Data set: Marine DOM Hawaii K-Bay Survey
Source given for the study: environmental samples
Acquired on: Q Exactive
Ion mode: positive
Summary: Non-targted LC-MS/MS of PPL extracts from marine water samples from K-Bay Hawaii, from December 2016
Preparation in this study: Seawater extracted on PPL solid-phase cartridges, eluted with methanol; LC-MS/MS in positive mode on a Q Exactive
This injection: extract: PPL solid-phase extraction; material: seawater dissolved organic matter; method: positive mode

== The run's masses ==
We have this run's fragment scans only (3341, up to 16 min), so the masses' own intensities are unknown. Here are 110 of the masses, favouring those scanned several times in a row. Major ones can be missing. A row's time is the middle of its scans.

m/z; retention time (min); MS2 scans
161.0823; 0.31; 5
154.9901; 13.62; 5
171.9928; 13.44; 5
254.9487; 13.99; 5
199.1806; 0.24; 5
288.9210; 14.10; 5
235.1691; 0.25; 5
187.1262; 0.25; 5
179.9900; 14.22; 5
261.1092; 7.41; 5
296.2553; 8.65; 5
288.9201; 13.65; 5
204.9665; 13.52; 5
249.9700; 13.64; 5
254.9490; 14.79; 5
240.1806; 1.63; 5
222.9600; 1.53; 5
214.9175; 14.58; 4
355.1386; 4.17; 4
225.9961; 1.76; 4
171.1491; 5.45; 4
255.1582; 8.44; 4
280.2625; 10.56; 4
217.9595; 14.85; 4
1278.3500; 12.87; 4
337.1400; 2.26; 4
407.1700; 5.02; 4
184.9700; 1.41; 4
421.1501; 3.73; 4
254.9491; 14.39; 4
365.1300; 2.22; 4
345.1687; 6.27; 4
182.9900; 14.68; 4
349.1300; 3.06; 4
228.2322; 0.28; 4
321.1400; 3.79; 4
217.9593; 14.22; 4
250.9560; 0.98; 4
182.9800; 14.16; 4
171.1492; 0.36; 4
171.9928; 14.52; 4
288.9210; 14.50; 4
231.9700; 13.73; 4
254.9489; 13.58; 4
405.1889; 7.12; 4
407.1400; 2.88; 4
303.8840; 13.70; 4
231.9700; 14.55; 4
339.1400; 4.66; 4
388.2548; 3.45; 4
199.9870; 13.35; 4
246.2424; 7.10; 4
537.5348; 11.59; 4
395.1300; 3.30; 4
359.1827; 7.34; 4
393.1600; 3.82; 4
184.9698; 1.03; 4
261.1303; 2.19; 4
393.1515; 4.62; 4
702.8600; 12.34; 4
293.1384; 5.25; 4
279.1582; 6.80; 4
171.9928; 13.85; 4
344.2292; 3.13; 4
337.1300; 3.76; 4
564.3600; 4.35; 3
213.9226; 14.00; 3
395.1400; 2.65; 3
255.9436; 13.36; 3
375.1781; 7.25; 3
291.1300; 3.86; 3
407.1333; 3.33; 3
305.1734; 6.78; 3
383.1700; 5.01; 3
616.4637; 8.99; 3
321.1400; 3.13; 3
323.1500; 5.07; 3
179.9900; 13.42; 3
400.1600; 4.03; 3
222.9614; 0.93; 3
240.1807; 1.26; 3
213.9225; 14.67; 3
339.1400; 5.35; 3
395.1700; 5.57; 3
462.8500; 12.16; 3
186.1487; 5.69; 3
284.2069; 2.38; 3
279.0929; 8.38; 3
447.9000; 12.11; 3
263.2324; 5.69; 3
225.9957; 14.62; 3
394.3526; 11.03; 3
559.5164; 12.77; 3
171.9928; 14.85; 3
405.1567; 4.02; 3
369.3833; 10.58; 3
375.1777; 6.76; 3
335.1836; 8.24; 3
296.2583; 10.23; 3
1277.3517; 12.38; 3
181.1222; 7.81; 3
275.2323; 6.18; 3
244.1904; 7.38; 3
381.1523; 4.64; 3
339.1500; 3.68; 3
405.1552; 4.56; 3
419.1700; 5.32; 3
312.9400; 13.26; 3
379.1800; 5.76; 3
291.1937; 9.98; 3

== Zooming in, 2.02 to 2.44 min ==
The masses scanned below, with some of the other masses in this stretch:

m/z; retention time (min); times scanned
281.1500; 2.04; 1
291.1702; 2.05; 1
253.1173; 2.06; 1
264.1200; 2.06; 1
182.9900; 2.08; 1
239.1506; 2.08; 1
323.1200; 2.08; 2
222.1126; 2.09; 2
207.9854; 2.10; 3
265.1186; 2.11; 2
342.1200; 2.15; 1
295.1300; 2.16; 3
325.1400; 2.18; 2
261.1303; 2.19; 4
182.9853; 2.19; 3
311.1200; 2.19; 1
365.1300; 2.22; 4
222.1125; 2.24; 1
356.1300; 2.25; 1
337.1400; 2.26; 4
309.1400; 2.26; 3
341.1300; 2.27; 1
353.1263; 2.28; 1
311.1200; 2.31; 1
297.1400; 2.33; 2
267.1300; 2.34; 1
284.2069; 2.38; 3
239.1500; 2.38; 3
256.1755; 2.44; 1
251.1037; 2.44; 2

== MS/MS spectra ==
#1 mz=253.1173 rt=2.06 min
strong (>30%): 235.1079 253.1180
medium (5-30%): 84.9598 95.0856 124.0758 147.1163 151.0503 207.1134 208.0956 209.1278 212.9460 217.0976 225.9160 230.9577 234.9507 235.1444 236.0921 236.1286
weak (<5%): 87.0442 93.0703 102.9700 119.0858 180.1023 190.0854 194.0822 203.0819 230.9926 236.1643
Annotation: Tentative composition C12H17N2O4+. Confidence 0.81.
Candidates for C12H16N2O4 [M+H]+, with the chance of each:
(south)-methanocarba-thymidine, Cc1cn(C23CC(O)C(CO)C2C3)c(=O)[nH]c1=O, p=0.04
3-Hydroxyhexobarbital, CN1C(=O)N(O)C(=O)C(C)(C2=CCCCC2)C1=O, p=0.04
3-ethyl-2,5-pyrazinedipropanoic acid, CCc1nc(CCC(=O)O)cnc1CCC(=O)O, p=0.03
other, p=0.89
Fragment ions:
87.0442 C4H7O2+
93.0703 C7H9+
95.0856 C7H11+
119.0858 C9H11+
124.0758 C7H10NO+
147.1163 C11H15+
151.0503 C7H7N2O2+
180.1023 C10H14NO2+ (C2H3NO2 lost)
190.0854 C11H12NO2+ (CH5NO2 lost)
194.0822 C10H12NO3+ (C2H5NO lost)
203.0819 C11H11N2O2+
207.1134 C11H15N2O2+ (CH2O2 lost)
208.0956 C11H14NO3+ (CH3NO lost)
209.1278 C11H17N2O2+ (CO2 lost)
217.0976 C12H13N2O2+ (2 H2O lost)
235.1079 C12H15N2O3+ (H2O lost)
236.0921 C12H14NO4+ (NH3 lost)
253.1180 C12H17N2O4+ (precursor)

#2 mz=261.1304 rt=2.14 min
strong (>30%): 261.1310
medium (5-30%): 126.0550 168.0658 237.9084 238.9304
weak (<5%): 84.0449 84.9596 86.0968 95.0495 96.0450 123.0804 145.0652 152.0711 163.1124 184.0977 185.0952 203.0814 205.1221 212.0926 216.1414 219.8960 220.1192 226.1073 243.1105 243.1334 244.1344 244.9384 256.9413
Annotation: By mass alone: 163.1124 C11H15O+, 95.0495 C6H7O+. No confident formula. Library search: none.

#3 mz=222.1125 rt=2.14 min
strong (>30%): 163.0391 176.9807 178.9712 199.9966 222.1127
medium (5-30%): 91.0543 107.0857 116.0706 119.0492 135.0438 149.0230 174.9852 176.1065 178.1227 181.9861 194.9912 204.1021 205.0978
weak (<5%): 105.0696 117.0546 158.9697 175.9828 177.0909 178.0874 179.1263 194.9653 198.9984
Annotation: Composition C12H16NO3+; not identified further. This scan alone may not settle the call.

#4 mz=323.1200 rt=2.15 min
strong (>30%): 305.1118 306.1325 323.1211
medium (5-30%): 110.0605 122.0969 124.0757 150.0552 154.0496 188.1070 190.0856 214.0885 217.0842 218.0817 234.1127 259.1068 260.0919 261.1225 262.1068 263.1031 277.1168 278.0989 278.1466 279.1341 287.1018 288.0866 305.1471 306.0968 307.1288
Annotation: Losses from the precursor: CH3NO to 278.0989. By mass alone: 122.0969 C8H12N+, 110.0605 C6H8NO+. No confident formula. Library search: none.

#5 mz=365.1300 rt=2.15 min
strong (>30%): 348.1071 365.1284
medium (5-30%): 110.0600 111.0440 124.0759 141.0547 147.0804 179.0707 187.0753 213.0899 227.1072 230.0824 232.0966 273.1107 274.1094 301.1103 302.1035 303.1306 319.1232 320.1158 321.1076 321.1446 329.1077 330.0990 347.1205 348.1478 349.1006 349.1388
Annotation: Tentative composition C18H19F2N2O4+. Confidence 0.58.
Fragment ions:
110.0600 C6H8NO+
111.0440 C6H7O2+
141.0547 C7H9O3+
147.0804 C10H11O+
213.0899 C14H13O2+
273.1107 C16H17O4+ (C2H2F2N2 lost)
303.1306 C17H17F2N2O+ (CH2O3 lost)
319.1232 C17H18FNO4+•
320.1158 C16H17FN2O4+•
329.1077 C18H15F2N2O2+ (2 H2O lost)
347.1205 C18H17F2N2O3+ (H2O lost)
349.1006 C17H15F2N2O4+ (CH4 lost)
365.1284 C18H19F2N2O4+ (precursor)

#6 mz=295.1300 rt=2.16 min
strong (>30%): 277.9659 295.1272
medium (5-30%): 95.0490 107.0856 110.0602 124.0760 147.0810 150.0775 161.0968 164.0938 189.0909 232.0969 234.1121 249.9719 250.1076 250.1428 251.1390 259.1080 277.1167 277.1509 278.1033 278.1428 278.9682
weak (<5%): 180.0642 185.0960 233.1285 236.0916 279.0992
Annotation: Probably not a sample metabolite as such: calcium adduct ion, CaC11H24N2O3Na+. Confidence 0.54.

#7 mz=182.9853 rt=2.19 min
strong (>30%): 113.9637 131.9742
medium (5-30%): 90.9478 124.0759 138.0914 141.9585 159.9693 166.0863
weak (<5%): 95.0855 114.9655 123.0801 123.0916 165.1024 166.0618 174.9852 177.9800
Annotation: Likely inorganic or metal-containing ion. Confidence 0.80.

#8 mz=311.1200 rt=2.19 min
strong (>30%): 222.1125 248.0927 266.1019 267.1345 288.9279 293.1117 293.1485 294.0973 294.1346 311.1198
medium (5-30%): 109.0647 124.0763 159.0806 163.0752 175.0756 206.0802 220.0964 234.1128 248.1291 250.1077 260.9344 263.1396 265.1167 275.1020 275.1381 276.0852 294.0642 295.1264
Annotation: By mass alone: 124.0763 C7H10NO+. No confident formula. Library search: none.

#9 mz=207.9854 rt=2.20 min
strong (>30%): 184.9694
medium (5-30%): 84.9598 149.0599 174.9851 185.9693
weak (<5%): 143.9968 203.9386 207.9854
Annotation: Likely inorganic or metal-containing ion. Confidence 0.80.

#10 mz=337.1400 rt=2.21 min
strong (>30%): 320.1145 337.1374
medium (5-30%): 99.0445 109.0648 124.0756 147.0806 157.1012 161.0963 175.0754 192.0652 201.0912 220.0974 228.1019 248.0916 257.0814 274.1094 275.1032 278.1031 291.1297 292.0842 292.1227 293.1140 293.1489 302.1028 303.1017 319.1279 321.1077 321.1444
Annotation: Tentative composition C16H21N2O6+. Confidence 0.76.
Fragment ions:
99.0445 C5H7O2+
109.0648 C7H9O+
124.0756 C7H10NO+
147.0806 C10H11O+
157.1012 C12H13+
161.0963 C11H13O+
175.0754 C11H11O2+
192.0652 C10H10NO3+
201.0912 C13H13O2+
220.0974 C12H14NO3+
228.1019 C14H14NO2+
248.0916 C13H14NO4+ (C3H7NO2 lost)
257.0814 C15H13O4+
274.1094 C15H16NO4+ (CH5NO2 lost)
275.1032 C14H15N2O4+ (C2H6O2 lost)
278.1031 C14H16NO5+ (C2H5NO lost)
293.1140 C14H17N2O5+ (C2H4O lost)
293.1489 C15H21N2O4+ (CO2 lost)
302.1028 C16H16NO5+ (H2O + NH3 lost)
319.1279 C16H19N2O5+ (H2O lost)
320.1145 C16H18NO6+ (NH3 lost)
321.1077 C15H17N2O6+ (CH4 lost)
337.1374 C16H21N2O6+ (precursor)

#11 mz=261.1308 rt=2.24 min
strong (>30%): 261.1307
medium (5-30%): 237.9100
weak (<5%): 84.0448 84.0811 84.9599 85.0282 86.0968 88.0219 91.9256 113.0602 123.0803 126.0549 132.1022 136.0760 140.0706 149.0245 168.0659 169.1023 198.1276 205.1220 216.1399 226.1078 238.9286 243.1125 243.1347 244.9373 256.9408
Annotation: By mass alone: 169.1023 C13H13+, 86.0968 C5H12N+, 84.0811 C5H10N+, 84.0448 C4H6NO+. No confident formula. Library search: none.

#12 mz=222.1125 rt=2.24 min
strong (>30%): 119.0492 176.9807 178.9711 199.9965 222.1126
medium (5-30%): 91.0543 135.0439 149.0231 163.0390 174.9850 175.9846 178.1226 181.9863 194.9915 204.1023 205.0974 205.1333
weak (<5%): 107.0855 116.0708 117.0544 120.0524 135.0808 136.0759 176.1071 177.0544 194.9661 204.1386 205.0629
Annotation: Composition C12H16NO3+; not identified further. This scan alone may not settle the call. Some main peaks are unassigned, so the spectrum may be mixed.

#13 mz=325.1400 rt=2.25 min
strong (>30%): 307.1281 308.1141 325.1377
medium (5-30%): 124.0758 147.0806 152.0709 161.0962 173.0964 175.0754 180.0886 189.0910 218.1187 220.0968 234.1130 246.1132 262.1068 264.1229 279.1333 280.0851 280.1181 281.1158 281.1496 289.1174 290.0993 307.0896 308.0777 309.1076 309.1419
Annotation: Likely formula C15H20N2O6 ([M+H]+, ion C15H21N2O6+). Confidence 0.80.
Fragment ions:
124.0758 C7H10NO+
147.0806 C10H11O+
152.0709 C8H10NO2+
161.0962 C11H13O+
173.0964 C12H13O+
175.0754 C11H11O2+
180.0886 C9H12N2O2+•
189.0910 C12H13O2+
218.1187 C13H16NO2+
220.0968 C12H14NO3+
234.1130 C13H16NO3+ (C2H5NO3 lost)
246.1132 C14H16NO3+ (CH5NO3 lost)
262.1068 C14H16NO4+ (CH5NO2 lost)
264.1229 C14H18NO4+ (CH3NO2 lost)
279.1333 C14H19N2O4+ (CH2O2 lost)
280.1181 C14H18NO5+ (CH3NO lost)
281.1496 C14H21N2O4+ (CO2 lost)
289.1174 C15H17N2O4+ (2 H2O lost)
307.1281 C15H19N2O5+ (H2O lost)
308.1141 C15H18NO6+ (NH3 lost)
309.1076 C14H17N2O6+ (CH4 lost)
325.1377 C15H21N2O6+ (precursor)

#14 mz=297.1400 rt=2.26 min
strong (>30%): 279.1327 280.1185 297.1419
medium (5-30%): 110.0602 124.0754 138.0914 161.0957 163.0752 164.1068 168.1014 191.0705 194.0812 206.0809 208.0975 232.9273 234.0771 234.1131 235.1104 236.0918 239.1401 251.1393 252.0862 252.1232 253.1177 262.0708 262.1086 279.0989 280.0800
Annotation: No confident formula. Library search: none.

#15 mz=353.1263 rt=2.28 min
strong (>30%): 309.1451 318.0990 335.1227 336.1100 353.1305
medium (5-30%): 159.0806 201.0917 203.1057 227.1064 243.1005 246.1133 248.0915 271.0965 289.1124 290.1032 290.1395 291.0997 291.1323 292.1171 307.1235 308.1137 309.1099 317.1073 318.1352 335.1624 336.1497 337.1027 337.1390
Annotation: Losses from the precursor: 2 H2O to 317.1073, CH2O2 + H2O to 289.1124. No confident formula. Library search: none.

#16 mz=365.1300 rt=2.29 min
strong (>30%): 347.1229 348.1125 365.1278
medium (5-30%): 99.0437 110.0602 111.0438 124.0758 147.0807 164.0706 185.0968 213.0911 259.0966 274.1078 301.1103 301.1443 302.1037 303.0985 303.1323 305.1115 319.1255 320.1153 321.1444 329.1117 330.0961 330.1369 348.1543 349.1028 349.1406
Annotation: Losses from the precursor: CH2O2 to 319.1255. No confident formula. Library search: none.

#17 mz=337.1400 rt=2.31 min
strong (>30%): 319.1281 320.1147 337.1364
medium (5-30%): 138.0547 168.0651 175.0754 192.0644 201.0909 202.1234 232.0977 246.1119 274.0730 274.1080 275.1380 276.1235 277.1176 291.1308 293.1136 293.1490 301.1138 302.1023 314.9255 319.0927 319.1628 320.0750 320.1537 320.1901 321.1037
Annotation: Losses from the precursor: NH3 to 320.1147, H2O + NH3 to 302.1023, CO2 to 293.1490. Ranked ion formulas (unconfirmed): C16H21N2O6+, score 0.89. The first would be C16H20N2O6 as [M+H]+. If C16H21N2O6+: fragment formulas: 320.1147 C16H18NO6+, 319.1281 C16H19N2O5+, 302.1023 C16H16NO5+, 293.1490 C15H21N2O4+, 293.1136 C14H17N2O5+, 277.1176 C14H17N2O4+, 276.1235 C15H18NO4+, 275.1380 C15H19N2O3+, 274.1080 C15H16NO4+, 274.0730 C14H12NO5+, 246.1119 C14H16NO3+, 232.0977 C13H14NO3+, 202.1234 C13H16NO+, 201.0909 C13H13O2+, 192.0644 C10H10NO3+, 175.0754 C11H11O2+, 168.0651 C8H10NO3+, 138.0547 C7H8NO2+. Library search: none.

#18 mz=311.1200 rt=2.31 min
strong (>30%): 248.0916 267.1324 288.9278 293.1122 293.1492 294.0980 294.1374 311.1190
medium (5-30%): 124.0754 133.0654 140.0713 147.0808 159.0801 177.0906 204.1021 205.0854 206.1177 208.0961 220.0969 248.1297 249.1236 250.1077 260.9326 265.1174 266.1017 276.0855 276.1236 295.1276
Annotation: By mass alone: 140.0713 C7H10NO2+. No confident formula. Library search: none.

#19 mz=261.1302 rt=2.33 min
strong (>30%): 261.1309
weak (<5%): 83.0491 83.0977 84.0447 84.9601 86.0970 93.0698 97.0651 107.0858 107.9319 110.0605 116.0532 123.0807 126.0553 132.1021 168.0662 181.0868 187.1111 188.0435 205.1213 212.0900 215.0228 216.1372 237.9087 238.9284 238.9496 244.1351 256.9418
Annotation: By mass alone: 107.0858 C8H11+, 93.0698 C7H9+. No confident formula. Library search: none.

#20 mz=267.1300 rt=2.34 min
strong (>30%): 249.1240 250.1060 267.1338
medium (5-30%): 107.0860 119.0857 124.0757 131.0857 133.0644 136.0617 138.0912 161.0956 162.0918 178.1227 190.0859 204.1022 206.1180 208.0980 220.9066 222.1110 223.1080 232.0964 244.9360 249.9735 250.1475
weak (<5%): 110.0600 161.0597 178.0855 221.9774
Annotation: Probably not a sample metabolite as such: calcium adduct ion, CaC10H27O3S+. Confidence 0.57.

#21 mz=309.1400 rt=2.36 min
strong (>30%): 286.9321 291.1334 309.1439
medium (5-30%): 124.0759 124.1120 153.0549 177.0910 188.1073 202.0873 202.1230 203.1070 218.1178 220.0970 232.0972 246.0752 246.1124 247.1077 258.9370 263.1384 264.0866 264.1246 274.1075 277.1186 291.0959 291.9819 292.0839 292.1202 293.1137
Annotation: Probably not a sample metabolite as such: calcium adduct ion, CaC12H29O4S+. Confidence 0.63.

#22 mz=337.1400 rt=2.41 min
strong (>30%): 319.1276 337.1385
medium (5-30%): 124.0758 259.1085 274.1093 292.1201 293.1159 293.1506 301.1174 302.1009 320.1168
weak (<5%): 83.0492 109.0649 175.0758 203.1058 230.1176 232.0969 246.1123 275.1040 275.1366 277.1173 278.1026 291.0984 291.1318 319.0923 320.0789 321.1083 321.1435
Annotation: Tentative composition C16H21N2O6+. This scan alone may not settle the call. Confidence 0.88.
Fragment ions:
83.0492 C5H7O+
109.0649 C7H9O+
124.0758 C7H10NO+
175.0758 C11H11O2+
203.1058 C13H15O2+
230.1176 C14H16NO2+
232.0969 C13H14NO3+
246.1123 C14H16NO3+ (C2H5NO3 lost)
259.1085 C14H15N2O3+ (C2H6O3 lost)
274.1093 C15H16NO4+ (CH5NO2 lost)
275.1040 C14H15N2O4+ (C2H6O2 lost)
277.1173 C14H17N2O4+ (C2H4O2 lost)
278.1026 C14H16NO5+ (C2H5NO lost)
291.0984 C14H15N2O5+ (C2H6O lost)
292.1201 C15H18NO5+ (CH3NO lost)
293.1506 C15H21N2O4+ (CO2 lost)
301.1174 C16H17N2O4+ (2 H2O lost)
302.1009 C16H16NO5+ (H2O + NH3 lost)
319.1276 C16H19N2O5+ (H2O lost)
321.1083 C15H17N2O6+ (CH4 lost)
337.1385 C16H21N2O6+ (precursor)

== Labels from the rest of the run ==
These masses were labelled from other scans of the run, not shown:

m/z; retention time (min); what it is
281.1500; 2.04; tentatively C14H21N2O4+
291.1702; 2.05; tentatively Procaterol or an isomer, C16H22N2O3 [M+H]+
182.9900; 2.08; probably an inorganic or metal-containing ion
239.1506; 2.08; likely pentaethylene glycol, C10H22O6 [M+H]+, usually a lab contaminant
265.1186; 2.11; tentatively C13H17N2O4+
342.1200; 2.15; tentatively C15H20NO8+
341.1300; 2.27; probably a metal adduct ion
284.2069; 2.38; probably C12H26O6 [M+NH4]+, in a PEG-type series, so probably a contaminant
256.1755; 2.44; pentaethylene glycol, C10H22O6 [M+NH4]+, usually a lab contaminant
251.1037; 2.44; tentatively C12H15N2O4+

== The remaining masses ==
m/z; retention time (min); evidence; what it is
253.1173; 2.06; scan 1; tentatively C12H17N2O4+
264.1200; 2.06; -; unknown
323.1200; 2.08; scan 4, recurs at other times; unknown (perhaps background, or a peak's tail)
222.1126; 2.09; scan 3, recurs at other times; probably C12H16NO3+ (perhaps background, or a peak's tail)
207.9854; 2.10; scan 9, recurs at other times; probably an inorganic or metal-containing ion (perhaps background, or a peak's tail)
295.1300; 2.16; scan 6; probably a calcium adduct ion
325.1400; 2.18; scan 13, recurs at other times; probably C15H20N2O6 [M+H]+ (perhaps background, or a peak's tail)
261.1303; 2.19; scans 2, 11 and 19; unknown
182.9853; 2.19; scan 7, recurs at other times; probably an inorganic or metal-containing ion (perhaps background, or a peak's tail)
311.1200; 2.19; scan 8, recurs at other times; unknown (perhaps background, or a peak's tail)
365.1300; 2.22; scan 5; tentatively C18H19F2N2O4+
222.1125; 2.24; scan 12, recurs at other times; probably C12H16NO3+ (the spectrum may be mixed) (perhaps background, or a peak's tail)
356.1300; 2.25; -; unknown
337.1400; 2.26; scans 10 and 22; tentatively C16H21N2O6+
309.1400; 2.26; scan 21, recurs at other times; probably a calcium adduct ion (perhaps background, or a peak's tail)
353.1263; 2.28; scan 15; unknown
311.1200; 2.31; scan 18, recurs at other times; unknown (perhaps background, or a peak's tail)
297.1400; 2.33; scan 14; unknown
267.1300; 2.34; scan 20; probably a calcium adduct ion
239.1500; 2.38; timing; probably [M+H]+ of the molecule that gives 256.1755 (pentaethylene glycol), usually a lab contaminant

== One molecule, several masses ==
- At 2.44 min, 2 masses probably come from one molecule, pentaethylene glycol (C10H22O6), usually a lab contaminant: 256.1755 [M+NH4]+ and 239.1500 [M+H]+.